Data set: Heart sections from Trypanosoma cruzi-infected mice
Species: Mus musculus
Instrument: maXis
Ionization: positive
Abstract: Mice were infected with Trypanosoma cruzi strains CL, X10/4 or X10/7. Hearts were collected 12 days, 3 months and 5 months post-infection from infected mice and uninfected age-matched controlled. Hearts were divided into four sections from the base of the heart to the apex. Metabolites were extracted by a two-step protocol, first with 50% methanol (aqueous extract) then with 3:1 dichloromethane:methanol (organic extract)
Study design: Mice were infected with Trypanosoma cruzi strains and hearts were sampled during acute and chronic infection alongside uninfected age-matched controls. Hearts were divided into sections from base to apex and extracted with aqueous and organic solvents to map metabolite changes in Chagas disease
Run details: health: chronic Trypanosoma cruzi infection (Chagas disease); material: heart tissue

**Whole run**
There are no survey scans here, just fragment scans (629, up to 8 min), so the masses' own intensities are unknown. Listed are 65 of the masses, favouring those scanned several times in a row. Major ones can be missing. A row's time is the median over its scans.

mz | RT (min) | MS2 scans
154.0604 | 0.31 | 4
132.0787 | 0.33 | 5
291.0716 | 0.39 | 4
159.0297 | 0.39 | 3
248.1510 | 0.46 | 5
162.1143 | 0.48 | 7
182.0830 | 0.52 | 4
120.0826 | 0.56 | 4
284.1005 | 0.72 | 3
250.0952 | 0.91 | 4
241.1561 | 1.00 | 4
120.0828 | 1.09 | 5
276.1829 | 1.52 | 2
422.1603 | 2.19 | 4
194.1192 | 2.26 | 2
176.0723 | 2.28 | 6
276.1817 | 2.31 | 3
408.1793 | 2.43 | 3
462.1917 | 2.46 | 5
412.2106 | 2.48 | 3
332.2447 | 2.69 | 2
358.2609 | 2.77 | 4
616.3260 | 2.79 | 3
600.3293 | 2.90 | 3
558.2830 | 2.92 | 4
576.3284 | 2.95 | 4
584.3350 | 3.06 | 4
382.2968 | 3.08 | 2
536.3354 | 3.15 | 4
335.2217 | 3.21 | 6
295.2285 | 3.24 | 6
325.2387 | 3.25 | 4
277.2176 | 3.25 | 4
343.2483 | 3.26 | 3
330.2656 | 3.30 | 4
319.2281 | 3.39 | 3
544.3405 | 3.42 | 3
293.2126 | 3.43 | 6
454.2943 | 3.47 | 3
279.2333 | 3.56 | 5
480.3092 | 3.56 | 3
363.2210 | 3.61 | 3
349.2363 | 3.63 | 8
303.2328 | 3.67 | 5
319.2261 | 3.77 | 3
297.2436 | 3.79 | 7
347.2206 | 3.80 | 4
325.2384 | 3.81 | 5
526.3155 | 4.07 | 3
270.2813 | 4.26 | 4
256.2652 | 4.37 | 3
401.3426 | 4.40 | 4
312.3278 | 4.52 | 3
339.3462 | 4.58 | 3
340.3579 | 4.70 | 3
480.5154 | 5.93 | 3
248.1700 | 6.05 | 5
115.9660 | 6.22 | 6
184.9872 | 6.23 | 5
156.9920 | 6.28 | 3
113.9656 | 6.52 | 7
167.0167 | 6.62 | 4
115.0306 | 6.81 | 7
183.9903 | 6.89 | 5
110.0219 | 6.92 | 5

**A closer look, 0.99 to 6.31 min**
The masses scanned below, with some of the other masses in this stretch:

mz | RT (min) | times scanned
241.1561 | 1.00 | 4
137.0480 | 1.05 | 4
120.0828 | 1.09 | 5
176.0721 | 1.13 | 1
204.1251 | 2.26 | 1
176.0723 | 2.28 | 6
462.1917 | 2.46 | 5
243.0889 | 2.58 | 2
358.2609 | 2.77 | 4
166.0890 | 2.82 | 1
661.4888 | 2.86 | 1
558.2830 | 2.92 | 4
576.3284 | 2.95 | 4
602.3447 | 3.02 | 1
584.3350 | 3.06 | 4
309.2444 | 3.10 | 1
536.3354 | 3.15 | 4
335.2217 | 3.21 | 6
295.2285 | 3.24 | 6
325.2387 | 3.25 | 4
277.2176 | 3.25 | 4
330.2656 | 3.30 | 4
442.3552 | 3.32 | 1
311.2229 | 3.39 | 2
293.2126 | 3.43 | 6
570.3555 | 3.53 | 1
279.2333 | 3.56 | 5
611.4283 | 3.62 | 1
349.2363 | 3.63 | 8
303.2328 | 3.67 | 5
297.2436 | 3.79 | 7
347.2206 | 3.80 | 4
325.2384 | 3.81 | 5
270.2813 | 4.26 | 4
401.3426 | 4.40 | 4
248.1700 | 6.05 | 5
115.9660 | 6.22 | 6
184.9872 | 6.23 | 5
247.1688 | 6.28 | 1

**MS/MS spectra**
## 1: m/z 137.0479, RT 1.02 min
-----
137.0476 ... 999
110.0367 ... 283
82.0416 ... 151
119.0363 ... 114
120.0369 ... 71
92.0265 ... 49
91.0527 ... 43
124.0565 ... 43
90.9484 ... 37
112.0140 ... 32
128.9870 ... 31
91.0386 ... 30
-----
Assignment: Ion formula probably C3H10N2O2P+. Possibly formed in the source. (p = 0.77).
Peaks: 137.0476 C3H10N2O2P+ precursor | 110.0367 C2H9NO2P+

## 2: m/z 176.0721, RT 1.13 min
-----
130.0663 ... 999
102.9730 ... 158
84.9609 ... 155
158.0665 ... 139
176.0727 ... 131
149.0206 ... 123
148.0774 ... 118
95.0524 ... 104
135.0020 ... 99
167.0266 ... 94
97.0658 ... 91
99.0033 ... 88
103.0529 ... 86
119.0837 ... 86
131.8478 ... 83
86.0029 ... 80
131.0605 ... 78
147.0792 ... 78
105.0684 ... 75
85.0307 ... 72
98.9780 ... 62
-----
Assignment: Likely formula C10H9NO2 ([M+H]+, ion C10H10NO2+). (p = 0.90).
Chance of each structure for C10H9NO2 [M+H]+: Indole-3-acetic acid, O=C(O)Cc1c[nH]c2ccccc12, p=0.13 | 2-Methylquinoline-3,4-diol, Cc1nc2ccccc2c(O)c1O, p=0.03 | something else, p=0.84
Peaks: 176.0727 C10H10NO2+ precursor | 148.0774 C9H10NO+ | 130.0663 C9H8N+ | 105.0684 C8H9+ | 103.0529 C8H7+

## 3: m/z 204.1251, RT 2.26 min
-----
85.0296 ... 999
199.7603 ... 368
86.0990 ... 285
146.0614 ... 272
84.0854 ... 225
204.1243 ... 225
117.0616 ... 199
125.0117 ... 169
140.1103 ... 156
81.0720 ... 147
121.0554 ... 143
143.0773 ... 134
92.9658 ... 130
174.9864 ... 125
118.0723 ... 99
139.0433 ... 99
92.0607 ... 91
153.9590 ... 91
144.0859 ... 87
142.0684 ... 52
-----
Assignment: The ion is C9H18NO4+. A better scan would help confirm this. Some main peaks are unassigned, so the spectrum may be mixed.

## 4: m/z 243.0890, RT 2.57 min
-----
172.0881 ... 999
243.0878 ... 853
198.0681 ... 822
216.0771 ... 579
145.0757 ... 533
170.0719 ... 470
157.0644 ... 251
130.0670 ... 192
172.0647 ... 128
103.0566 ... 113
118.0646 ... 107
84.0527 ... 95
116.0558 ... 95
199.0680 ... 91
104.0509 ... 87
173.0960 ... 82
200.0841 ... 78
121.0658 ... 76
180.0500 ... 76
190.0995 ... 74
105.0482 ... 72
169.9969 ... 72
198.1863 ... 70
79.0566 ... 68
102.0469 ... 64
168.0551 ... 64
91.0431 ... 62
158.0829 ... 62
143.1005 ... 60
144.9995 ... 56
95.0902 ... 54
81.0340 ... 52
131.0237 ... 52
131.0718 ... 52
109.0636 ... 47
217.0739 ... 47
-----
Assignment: Level 3: C12H10N4O2 | [M+H]+ | lumichrome or isomer | Cc1cc2nc3nc(O)nc(O)c3nc2cc1C.
Peaks: 243.0878 C12H11N4O2+ precursor | 216.0771 C11H10N3O2+ | 200.0841 C11H10N3O+ | 198.0681 C11H8N3O+ | 172.0881 C10H10N3+ | 170.0719 C10H8N3+ | 145.0757 C9H9N2+ | 118.0646 C8H8N+

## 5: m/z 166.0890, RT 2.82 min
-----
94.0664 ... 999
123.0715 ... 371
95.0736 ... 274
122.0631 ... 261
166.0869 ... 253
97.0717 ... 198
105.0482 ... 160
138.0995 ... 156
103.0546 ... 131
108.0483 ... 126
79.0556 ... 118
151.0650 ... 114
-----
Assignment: Low-mass fragments fit 94.0664 C6H8N+, 79.0556 C6H7+.

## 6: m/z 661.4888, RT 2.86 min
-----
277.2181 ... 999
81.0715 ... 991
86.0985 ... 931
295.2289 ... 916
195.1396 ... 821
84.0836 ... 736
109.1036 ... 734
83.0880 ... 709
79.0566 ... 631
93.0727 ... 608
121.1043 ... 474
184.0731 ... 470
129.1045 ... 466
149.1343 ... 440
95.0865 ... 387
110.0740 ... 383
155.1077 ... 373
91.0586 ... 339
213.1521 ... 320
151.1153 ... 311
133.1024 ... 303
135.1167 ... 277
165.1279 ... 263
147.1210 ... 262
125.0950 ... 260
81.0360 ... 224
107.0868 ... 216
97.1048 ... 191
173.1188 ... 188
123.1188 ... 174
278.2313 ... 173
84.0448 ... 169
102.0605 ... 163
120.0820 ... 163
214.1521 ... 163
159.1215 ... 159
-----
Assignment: Low-mass fragments fit 107.0868 C8H11+, 95.0865 C7H11+, 84.0448 C4H6NO+, 81.0715 C6H9+.

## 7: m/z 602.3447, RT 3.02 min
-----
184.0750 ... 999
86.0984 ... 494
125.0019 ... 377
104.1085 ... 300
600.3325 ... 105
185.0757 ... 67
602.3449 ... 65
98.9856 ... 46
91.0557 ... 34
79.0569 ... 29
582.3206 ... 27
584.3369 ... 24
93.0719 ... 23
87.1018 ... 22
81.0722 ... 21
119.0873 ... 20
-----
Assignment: Likely the lipid PC 22:4;O (C30H52NO9P, [M+H]+). (p = 0.74).
Peaks: 602.3449 C30H53NO9P+ precursor | 104.1085 C5H14NO+ | 98.9856 H4O4P+

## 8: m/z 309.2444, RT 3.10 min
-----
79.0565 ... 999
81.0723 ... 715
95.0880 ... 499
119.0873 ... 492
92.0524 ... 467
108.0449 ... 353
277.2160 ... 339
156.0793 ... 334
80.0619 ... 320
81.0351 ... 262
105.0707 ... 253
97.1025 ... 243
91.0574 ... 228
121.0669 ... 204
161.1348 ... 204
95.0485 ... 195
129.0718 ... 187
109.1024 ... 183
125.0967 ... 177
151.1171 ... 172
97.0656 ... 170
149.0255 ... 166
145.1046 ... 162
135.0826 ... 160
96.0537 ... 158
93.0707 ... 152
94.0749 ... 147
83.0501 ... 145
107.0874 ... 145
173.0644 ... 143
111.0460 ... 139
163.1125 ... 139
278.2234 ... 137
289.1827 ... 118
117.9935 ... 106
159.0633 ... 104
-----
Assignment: Ion formula probably C19H33O3+. A better scan would help confirm this. Some main peaks are unassigned, so the spectrum may be mixed.

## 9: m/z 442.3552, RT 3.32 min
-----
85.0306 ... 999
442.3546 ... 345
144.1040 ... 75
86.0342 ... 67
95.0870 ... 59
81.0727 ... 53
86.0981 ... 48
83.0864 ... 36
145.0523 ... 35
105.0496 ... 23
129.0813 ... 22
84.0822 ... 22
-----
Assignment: Ion formula probably C25H48NO5+. A better scan would help confirm this. Some main peaks are unassigned, so the spectrum may be mixed.

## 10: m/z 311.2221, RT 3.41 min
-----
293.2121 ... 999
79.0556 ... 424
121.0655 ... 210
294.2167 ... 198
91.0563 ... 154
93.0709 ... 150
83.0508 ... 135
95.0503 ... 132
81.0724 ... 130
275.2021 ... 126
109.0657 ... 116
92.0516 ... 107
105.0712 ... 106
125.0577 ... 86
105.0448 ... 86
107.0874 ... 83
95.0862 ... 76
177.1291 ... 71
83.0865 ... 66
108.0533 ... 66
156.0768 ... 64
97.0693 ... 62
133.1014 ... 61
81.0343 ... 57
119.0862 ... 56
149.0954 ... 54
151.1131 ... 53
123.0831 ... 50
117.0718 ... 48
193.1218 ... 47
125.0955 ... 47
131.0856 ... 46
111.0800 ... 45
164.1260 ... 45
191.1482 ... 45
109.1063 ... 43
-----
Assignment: The ion is C18H31O4+. (p = 0.97).
Peaks: 293.2121 C18H29O3+ | 275.2021 C18H27O2+ | 193.1218 C12H17O2+ | 177.1291 C12H17O+ | 151.1131 C10H15O+ | 149.0954 C10H13O+ | 133.1014 C10H13+ | 131.0856 C10H11+ | 125.0955 C8H13O+ | 121.0655 C8H9O+ | 119.0862 C9H11+ | 111.0800 C7H11O+ | 109.0657 C7H9O+ | 105.0712 C8H9+ | 95.0862 C7H11+ | 95.0503 C6H7O+ | 93.0709 C7H9+ | 83.0865 C6H11+ | 83.0508 C5H7O+ | 81.0343 C5H5O+ | 79.0556 C6H7+

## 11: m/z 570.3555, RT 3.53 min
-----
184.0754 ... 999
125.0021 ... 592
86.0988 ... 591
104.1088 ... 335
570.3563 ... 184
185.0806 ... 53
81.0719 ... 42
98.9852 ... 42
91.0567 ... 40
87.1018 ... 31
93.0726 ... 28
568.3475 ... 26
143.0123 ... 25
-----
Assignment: The ion is C30H53NO7P+. (p = 1.00).
Peaks: 570.3563 C30H53NO7P+ precursor | 184.0754 C12H10NO+ | 98.9852 H4O4P+

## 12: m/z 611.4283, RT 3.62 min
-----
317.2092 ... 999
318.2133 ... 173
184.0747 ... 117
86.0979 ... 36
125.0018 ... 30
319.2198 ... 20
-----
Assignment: The ion is C36H60NaO6+. (p = 0.97)

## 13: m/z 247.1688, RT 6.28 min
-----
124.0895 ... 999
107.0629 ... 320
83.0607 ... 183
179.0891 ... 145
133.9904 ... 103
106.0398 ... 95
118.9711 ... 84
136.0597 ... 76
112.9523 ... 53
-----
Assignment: The ion is C12H19N6+. A better scan would help confirm this. Some main peaks are unassigned, so the spectrum may be mixed.

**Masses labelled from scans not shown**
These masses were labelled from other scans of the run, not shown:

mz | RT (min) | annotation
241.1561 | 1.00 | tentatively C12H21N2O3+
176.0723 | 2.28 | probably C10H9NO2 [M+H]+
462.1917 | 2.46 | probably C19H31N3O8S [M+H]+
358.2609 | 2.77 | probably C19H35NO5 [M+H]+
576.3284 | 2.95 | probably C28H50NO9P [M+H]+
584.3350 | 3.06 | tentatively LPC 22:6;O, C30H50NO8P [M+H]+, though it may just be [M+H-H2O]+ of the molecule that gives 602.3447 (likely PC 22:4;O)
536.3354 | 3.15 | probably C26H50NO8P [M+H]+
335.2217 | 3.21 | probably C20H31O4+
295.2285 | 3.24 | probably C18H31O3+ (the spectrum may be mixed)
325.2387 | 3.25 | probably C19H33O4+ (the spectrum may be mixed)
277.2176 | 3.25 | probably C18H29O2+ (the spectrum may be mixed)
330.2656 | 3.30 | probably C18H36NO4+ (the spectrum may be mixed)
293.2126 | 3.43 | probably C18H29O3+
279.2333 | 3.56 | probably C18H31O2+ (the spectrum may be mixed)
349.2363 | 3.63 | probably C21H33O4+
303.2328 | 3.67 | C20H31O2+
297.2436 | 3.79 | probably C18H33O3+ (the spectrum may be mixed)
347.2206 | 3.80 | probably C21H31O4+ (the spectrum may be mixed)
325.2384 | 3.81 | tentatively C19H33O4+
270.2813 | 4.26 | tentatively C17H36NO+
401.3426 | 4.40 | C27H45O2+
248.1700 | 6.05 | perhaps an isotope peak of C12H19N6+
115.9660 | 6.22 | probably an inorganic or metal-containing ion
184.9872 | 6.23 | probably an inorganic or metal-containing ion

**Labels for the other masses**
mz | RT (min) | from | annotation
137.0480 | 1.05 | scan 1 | tentatively C3H10N2O2P+
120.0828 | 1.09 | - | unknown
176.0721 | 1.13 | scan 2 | probably C10H9NO2 [M+H]+
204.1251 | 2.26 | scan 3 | probably C9H18NO4+ (the spectrum may be mixed)
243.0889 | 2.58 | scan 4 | tentatively lumichrome or an isomer, C12H10N4O2 [M+H]+
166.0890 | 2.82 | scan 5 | unknown
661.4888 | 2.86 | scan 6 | unknown
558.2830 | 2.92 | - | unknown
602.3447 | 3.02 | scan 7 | likely PC 22:4;O, C30H52NO9P [M+H]+
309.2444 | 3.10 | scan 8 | tentatively C19H33O3+ (the spectrum may be mixed)
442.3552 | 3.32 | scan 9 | tentatively C25H48NO5+ (the spectrum may be mixed)
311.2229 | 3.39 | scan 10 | C18H31O4+
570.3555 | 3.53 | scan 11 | C30H53NO7P+
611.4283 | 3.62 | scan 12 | C36H60NaO6+
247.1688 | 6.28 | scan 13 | probably C12H19N6+ (the spectrum may be mixed)